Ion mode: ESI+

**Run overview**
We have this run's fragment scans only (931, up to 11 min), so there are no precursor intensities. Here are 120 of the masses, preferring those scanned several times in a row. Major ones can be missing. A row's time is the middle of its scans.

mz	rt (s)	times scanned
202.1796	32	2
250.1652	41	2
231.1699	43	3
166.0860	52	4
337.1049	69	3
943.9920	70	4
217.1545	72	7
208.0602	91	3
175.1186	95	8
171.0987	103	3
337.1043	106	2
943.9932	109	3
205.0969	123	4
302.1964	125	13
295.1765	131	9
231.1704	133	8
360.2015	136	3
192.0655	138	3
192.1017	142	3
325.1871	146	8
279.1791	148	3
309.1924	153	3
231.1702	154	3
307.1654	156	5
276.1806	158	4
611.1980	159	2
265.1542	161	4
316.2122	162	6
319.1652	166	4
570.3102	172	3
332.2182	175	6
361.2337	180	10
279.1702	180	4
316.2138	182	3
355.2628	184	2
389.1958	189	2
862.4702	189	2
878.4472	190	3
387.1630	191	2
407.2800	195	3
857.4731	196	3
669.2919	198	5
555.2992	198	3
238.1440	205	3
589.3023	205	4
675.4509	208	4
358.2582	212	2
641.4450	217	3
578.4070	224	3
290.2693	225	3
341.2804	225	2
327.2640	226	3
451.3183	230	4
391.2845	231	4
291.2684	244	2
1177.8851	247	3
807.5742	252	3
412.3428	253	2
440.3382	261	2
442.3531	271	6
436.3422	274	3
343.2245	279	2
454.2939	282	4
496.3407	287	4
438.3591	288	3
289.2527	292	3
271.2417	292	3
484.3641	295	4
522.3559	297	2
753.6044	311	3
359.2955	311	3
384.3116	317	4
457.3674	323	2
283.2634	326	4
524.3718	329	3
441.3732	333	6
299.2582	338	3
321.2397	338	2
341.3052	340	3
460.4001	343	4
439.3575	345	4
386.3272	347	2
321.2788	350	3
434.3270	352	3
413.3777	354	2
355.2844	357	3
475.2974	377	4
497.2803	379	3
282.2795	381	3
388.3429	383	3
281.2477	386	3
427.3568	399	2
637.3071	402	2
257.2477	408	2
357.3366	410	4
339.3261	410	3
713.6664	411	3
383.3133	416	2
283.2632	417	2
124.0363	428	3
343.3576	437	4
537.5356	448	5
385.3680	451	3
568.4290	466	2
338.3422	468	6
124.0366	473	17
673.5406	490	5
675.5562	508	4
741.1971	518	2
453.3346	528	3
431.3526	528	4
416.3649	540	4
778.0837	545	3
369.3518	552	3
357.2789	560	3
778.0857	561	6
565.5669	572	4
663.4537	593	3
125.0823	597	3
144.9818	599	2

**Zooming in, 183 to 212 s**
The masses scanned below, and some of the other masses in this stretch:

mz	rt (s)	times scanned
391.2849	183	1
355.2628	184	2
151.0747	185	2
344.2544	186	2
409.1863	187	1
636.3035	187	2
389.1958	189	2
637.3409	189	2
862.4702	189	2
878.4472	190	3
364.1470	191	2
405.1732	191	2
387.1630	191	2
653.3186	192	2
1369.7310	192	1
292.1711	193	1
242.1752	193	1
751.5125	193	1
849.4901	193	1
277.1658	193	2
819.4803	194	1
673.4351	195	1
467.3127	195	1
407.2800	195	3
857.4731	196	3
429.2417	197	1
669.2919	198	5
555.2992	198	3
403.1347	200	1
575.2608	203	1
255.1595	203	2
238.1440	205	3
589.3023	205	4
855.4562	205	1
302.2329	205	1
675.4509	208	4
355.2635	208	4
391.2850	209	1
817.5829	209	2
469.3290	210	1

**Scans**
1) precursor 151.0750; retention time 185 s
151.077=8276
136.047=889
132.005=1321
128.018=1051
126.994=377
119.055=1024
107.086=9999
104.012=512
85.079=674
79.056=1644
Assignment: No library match. Formula candidates: C9H11O2+ 0.32. Neutral losses: CO2 to 107.086. Fragments with one fitting formula: 107.086 C8H11+.

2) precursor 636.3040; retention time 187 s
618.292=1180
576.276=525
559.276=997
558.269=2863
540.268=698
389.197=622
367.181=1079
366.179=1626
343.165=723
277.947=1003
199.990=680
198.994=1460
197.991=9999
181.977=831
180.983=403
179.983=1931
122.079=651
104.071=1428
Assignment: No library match. Formula: undetermined. Neutral losses: H2O to 618.292. Fragments with one fitting formula: 104.071 C4H10NO2+.

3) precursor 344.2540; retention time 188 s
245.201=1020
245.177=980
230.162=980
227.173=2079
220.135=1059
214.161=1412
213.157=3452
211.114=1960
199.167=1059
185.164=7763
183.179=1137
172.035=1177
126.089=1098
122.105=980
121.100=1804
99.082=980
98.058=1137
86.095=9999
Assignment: Ion formula C17H34N3O4+; adduct and structure open. This scan alone may not settle the call.

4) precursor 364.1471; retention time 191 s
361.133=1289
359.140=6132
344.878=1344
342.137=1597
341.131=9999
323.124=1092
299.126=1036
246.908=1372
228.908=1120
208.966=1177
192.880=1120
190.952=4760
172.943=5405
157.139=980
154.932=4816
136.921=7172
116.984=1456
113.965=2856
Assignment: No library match. Formula: undetermined.

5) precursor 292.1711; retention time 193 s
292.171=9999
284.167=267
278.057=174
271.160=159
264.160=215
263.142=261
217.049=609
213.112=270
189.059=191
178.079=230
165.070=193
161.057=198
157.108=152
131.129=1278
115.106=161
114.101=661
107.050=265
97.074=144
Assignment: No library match. Formula: undetermined. Fragments with one fitting formula: 165.070 C13H9+, 157.108 C6H13N4O+, 131.129 C5H15N4+.

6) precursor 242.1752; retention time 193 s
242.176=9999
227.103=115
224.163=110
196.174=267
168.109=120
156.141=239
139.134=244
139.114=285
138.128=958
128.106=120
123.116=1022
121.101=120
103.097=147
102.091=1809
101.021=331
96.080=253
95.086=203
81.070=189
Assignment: Likely formula C13H23NO3 ([M+H]+, ion C13H24NO3+). Confidence 0.72.
Peaks:
m/z 242.176 precursor
m/z 138.128 C9H16N+
m/z 128.106 C7H14NO+
m/z 123.116 C9H15+
m/z 121.101 C9H13+
m/z 102.091 C5H12NO+
m/z 96.080 C6H10N+
m/z 95.086 C7H11+
m/z 81.070 C6H9+
Candidates for C13H23NO3 [M+H]+, with the chance of each:
0.15 CC1(C)CC(OC(=O)C2CC2)CC(C)(C)N1O
0.85 not listed

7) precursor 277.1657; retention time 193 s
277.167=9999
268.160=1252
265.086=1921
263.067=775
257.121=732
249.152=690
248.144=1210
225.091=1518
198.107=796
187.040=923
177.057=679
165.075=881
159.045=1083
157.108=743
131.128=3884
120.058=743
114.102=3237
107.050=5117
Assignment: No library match. Formula: undetermined. Fragments with one fitting formula: 157.108 C6H13N4O+, 131.128 C5H15N4+, 114.102 C5H12N3+.

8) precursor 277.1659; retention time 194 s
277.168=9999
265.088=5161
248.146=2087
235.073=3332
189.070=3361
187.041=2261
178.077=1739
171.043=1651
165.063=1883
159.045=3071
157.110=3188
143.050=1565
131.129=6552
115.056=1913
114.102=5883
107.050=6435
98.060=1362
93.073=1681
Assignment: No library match. Formula: undetermined. Fragments with one fitting formula: 131.129 C5H15N4+, 114.102 C5H12N3+, 98.060 C5H8NO+.

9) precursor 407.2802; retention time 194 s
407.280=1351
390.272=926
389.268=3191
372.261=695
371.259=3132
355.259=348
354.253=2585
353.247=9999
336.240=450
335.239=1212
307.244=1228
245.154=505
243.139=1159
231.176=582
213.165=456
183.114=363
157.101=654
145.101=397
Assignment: Tentatively 3-alpha-7-beta-12-keto, CC(CCC(=O)O)C1CCC2C3C(O)CC4CC(O)CCC4(C)C3CC(=O)C12C (C24H38O5, [M+H]+). Confidence 0.56.
Peaks:
m/z 407.280 precursor
m/z 389.268 C24H37O4+ (loss of H2O)
m/z 371.259 C24H35O3+ (loss of 2 H2O)
m/z 353.247 C24H33O2+ (loss of 3 H2O)
m/z 245.154 C16H21O2+
m/z 157.101 C12H13+
Candidates for C24H38O5 [M+H]+, with the chance of each:
0.56 3-alpha-7-beta-12-keto, CC(CCC(=O)O)C1CCC2C3C(O)CC4CC(O)CCC4(C)C3CC(=O)C12C
0.05 3alpha,12beta-Dihydroxy-11-oxo-5beta-cholan-24-oic Acid, CC(CCC(=O)O)C1CCC2C3CCC4CC(O)CCC4(C)C3C(=O)C(O)C12C
0.04 CC(CCC(=O)O)C1CC(=O)C2C3CCC4CC(O)CCC4(C)C3CC(O)C12C
0.35 not listed

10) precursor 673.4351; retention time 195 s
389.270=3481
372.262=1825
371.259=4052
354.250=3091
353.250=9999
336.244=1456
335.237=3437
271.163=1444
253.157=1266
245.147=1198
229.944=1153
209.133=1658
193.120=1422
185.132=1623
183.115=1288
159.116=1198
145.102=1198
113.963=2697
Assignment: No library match. Formula: undetermined. Fragments with one fitting formula: 159.116 C12H15+.

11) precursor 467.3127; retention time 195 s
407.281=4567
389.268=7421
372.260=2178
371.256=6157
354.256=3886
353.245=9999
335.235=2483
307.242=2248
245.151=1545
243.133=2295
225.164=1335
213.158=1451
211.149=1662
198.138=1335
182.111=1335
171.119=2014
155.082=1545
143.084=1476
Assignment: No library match. Formula: undetermined.

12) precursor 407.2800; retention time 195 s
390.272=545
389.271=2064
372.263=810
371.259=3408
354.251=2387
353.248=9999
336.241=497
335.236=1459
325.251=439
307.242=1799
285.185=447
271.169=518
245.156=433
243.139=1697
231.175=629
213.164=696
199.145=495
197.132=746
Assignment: Tentatively 3-alpha-7-beta-12-keto, CC(CCC(=O)O)C1CCC2C3C(O)CC4CC(O)CCC4(C)C3CC(=O)C12C (C24H38O5, [M+H]+). Confidence 0.57.
Peaks:
m/z 353.248 C24H33O2+ (loss of 3 H2O)
m/z 335.236 C24H31O+
m/z 325.251 C23H33O+
m/z 307.242 C23H31+
m/z 231.175 C16H23O+
m/z 213.164 C16H21+
m/z 197.132 C15H17+
Candidates for C24H38O5 [M+H]+, with the chance of each:
0.57 3-alpha-7-beta-12-keto, CC(CCC(=O)O)C1CCC2C3C(O)CC4CC(O)CCC4(C)C3CC(=O)C12C
0.05 3alpha,12beta-Dihydroxy-11-oxo-5beta-cholan-24-oic Acid, CC(CCC(=O)O)C1CCC2C3CCC4CC(O)CCC4(C)C3C(=O)C(O)C12C
0.04 CC(CCC(=O)O)C1CC(=O)C2C3CCC4CC(O)CCC4(C)C3CC(O)C12C
0.34 not listed

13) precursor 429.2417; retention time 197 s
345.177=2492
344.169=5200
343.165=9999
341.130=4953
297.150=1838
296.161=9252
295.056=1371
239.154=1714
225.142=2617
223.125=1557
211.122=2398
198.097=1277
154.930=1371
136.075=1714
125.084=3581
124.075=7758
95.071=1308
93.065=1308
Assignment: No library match. Formula: undetermined. Fragments with one fitting formula: 124.075 C7H10NO+.

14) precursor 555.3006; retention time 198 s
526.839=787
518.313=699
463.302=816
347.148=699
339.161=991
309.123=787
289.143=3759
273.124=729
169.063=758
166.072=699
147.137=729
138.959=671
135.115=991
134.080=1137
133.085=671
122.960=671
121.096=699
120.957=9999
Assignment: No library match. Formula: undetermined. Fragments with one fitting formula: 147.137 C8H19O2+, 121.096 C4H13N2O2+.

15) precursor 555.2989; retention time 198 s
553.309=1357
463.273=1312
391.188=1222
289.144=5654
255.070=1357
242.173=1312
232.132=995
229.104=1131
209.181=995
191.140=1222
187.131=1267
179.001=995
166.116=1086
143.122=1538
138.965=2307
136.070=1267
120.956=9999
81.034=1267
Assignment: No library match. Formula: undetermined.

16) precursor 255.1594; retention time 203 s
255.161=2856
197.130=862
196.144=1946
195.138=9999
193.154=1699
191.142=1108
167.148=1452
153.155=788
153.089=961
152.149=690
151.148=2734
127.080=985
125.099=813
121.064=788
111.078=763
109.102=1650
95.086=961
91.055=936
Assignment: Ion formula probably C14H23O4+. Confidence 0.77.
Peaks:
m/z 255.161 precursor
m/z 195.138 C12H19O2+ (loss of C2H4O2)
m/z 191.142 C13H19O+ (loss of CH2O2 + H2O)
m/z 151.148 C11H19+
m/z 121.064 C8H9O+
m/z 109.102 C8H13+
m/z 95.086 C7H11+
m/z 91.055 C7H7+

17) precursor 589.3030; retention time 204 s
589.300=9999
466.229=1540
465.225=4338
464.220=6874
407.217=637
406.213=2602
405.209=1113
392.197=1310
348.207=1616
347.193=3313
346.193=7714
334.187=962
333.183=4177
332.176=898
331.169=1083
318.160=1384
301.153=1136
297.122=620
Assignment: Likely formula C33H40N4O6 ([M+H]+, ion C33H41N4O6+). Confidence 0.82.
Peaks:
m/z 589.300 precursor
m/z 464.220 C31H30NO3+
m/z 405.209 C29H27NO+•
m/z 348.207 C22H26N3O+
m/z 347.193 C14H27N4O6+
m/z 346.193 C24H26O2+•
m/z 333.183 C23H25O2+
m/z 332.176 C21H22N3O+
m/z 331.169 C23H23O2+
m/z 318.160 C20H20N3O+
m/z 301.153 C17H21N2O3+
m/z 297.122 C17H17N2O3+
Candidates for C33H40N4O6 [M+H]+, with the chance of each:
0.10 CC=C1C(=CC2=NC(=Cc3[nH]c(CC4NC(=O)C(CC)=C4C)c(C)c3CCC(=O)O)C(CCC(=O)O)=C2C)NC(=O)C1C (in silico)
0.90 not listed

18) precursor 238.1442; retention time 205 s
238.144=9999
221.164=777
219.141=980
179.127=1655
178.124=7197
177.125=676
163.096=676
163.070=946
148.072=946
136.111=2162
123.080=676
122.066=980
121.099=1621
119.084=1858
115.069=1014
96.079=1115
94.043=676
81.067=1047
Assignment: Ion formula C13H20NO3+; adduct and structure open. This scan alone may not settle the call.

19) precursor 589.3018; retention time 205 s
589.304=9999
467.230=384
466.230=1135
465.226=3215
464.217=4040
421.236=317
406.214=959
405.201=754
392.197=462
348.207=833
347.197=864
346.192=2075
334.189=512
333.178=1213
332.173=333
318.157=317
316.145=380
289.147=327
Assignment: Likely formula C33H40N4O6 ([M+H]+, ion C33H41N4O6+). Confidence 0.81.
Peaks:
m/z 589.304 precursor
m/z 465.226 C28H33O6+
m/z 464.217 C26H30N3O5+
m/z 405.201 C21H29N2O6+
m/z 348.207 C22H26N3O+
m/z 346.192 C22H24N3O+
m/z 334.189 C21H24N3O+
m/z 316.145 C20H18N3O+
Candidates for C33H40N4O6 [M+H]+, with the chance of each:
0.10 CC=C1C(=CC2=NC(=Cc3[nH]c(CC4NC(=O)C(CC)=C4C)c(C)c3CCC(=O)O)C(CCC(=O)O)=C2C)NC(=O)C1C (in silico)
0.90 not listed

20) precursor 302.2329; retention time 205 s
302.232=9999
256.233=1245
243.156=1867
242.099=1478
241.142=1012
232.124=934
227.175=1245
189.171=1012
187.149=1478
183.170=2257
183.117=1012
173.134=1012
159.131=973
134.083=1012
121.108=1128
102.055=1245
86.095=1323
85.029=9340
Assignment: Likely formula C16H31NO4 ([M+H]+, ion C16H32NO4+).

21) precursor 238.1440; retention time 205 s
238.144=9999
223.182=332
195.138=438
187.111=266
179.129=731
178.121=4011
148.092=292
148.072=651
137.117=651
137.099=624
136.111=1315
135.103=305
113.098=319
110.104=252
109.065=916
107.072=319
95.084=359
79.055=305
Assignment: Ion formula C13H20NO3+; adduct and structure open. This scan alone may not settle the call.

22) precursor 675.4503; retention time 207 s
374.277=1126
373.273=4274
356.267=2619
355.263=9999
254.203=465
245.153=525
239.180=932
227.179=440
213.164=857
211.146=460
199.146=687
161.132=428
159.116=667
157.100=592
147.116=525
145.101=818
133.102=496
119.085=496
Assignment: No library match. Formula: undetermined. Fragments with one fitting formula: 159.116 C12H15+, 157.100 C12H13+, 147.116 C11H15+, 145.101 C11H13+.

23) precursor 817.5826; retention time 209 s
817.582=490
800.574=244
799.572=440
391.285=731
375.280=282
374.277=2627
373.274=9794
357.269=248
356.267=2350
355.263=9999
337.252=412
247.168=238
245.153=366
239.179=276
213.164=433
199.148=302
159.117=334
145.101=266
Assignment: Ion formula C48H81O10+; adduct and structure open. Confidence 1.00.
Peaks:
m/z 817.582 precursor
m/z 799.572 C48H79O9+ (loss of H2O)
m/z 391.285 C24H39O4+
m/z 373.274 C24H37O3+
m/z 355.263 C24H35O2+
m/z 337.252 C24H33O+
m/z 213.164 C16H21+

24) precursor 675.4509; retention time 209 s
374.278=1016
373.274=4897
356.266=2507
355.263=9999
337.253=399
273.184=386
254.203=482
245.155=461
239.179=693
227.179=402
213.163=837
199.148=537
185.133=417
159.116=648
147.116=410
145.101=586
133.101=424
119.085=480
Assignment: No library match. Formula: undetermined. Fragments with one fitting formula: 159.116 C12H15+, 145.101 C11H13+.

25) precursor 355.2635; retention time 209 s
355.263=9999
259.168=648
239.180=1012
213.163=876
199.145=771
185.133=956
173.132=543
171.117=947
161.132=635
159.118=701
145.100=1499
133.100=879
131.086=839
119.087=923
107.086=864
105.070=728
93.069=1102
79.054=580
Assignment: Ion formula C24H35O2+; adduct and structure open. May be an in-source fragment. Confidence 0.98.
Peaks:
m/z 355.263 precursor
m/z 259.168 C17H23O2+ (loss of C7H12)
m/z 213.163 C16H21+
m/z 185.133 C14H17+
m/z 173.132 C13H17+
m/z 171.117 C13H15+
m/z 161.132 C12H17+
m/z 145.100 C11H13+
m/z 133.100 C10H13+
m/z 131.086 C10H11+
m/z 107.086 C8H11+
m/z 105.070 C8H9+
m/z 93.069 C7H9+
m/z 79.054 C6H7+

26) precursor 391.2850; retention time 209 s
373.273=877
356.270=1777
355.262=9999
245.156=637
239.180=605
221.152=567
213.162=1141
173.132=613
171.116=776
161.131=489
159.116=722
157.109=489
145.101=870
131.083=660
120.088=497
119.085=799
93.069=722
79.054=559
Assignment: Ion formula C24H39O4+; adduct and structure open. Confidence 1.00. Likely class: Steroids and steroid derivatives.
Peaks:
m/z 373.273 C24H37O3+ (loss of H2O)
m/z 356.270 C24H36O2+•
m/z 355.262 C24H35O2+ (loss of 2 H2O)
m/z 213.162 C16H21+
m/z 173.132 C13H17+
m/z 171.116 C13H15+
m/z 159.116 C12H15+
m/z 145.101 C11H13+
m/z 119.085 C9H11+
m/z 93.069 C7H9+
m/z 79.054 C6H7+

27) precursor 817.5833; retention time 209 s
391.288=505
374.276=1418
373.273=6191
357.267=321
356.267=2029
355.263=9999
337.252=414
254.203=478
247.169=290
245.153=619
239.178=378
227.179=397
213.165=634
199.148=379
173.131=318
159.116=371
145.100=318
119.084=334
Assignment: Ion formula C48H81O10+; adduct and structure open. Confidence 1.00.
Peaks:
m/z 373.273 C24H37O3+
m/z 355.263 C24H35O2+
m/z 337.252 C24H33O+
m/z 245.153 C16H21O2+

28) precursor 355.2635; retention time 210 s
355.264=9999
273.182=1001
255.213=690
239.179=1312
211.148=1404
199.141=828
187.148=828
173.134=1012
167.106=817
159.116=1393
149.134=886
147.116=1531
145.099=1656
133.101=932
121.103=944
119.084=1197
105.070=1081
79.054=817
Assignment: Ion formula C24H35O2+; adduct and structure open. May be an in-source fragment.

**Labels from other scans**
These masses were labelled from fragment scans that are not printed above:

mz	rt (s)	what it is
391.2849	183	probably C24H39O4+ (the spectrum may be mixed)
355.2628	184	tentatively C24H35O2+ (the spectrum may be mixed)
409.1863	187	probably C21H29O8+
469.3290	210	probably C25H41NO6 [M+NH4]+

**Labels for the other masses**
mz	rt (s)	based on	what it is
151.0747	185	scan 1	unknown
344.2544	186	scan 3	probably C17H34N3O4+
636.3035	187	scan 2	unknown
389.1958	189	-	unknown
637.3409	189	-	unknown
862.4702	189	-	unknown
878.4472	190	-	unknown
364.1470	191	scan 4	unknown
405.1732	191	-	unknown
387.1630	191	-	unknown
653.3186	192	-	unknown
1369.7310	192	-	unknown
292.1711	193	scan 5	unknown
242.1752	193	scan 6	probably C13H23NO3 [M+H]+
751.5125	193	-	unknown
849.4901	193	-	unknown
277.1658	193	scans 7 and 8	unknown
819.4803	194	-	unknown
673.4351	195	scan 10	unknown
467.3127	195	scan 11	unknown
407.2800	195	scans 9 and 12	tentatively 3-alpha-7-beta-12-keto, C24H38O5 [M+H]+
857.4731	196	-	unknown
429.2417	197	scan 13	unknown
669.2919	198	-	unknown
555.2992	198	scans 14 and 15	unknown
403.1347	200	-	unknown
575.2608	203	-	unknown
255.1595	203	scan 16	tentatively C14H23O4+
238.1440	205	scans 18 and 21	probably C13H20NO3+
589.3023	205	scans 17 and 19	probably C33H40N4O6 [M+H]+
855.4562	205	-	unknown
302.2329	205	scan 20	probably C16H31NO4 [M+H]+
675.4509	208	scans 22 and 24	unknown
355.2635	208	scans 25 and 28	C24H35O2+
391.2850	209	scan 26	C24H39O4+
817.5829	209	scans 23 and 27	C48H81O10+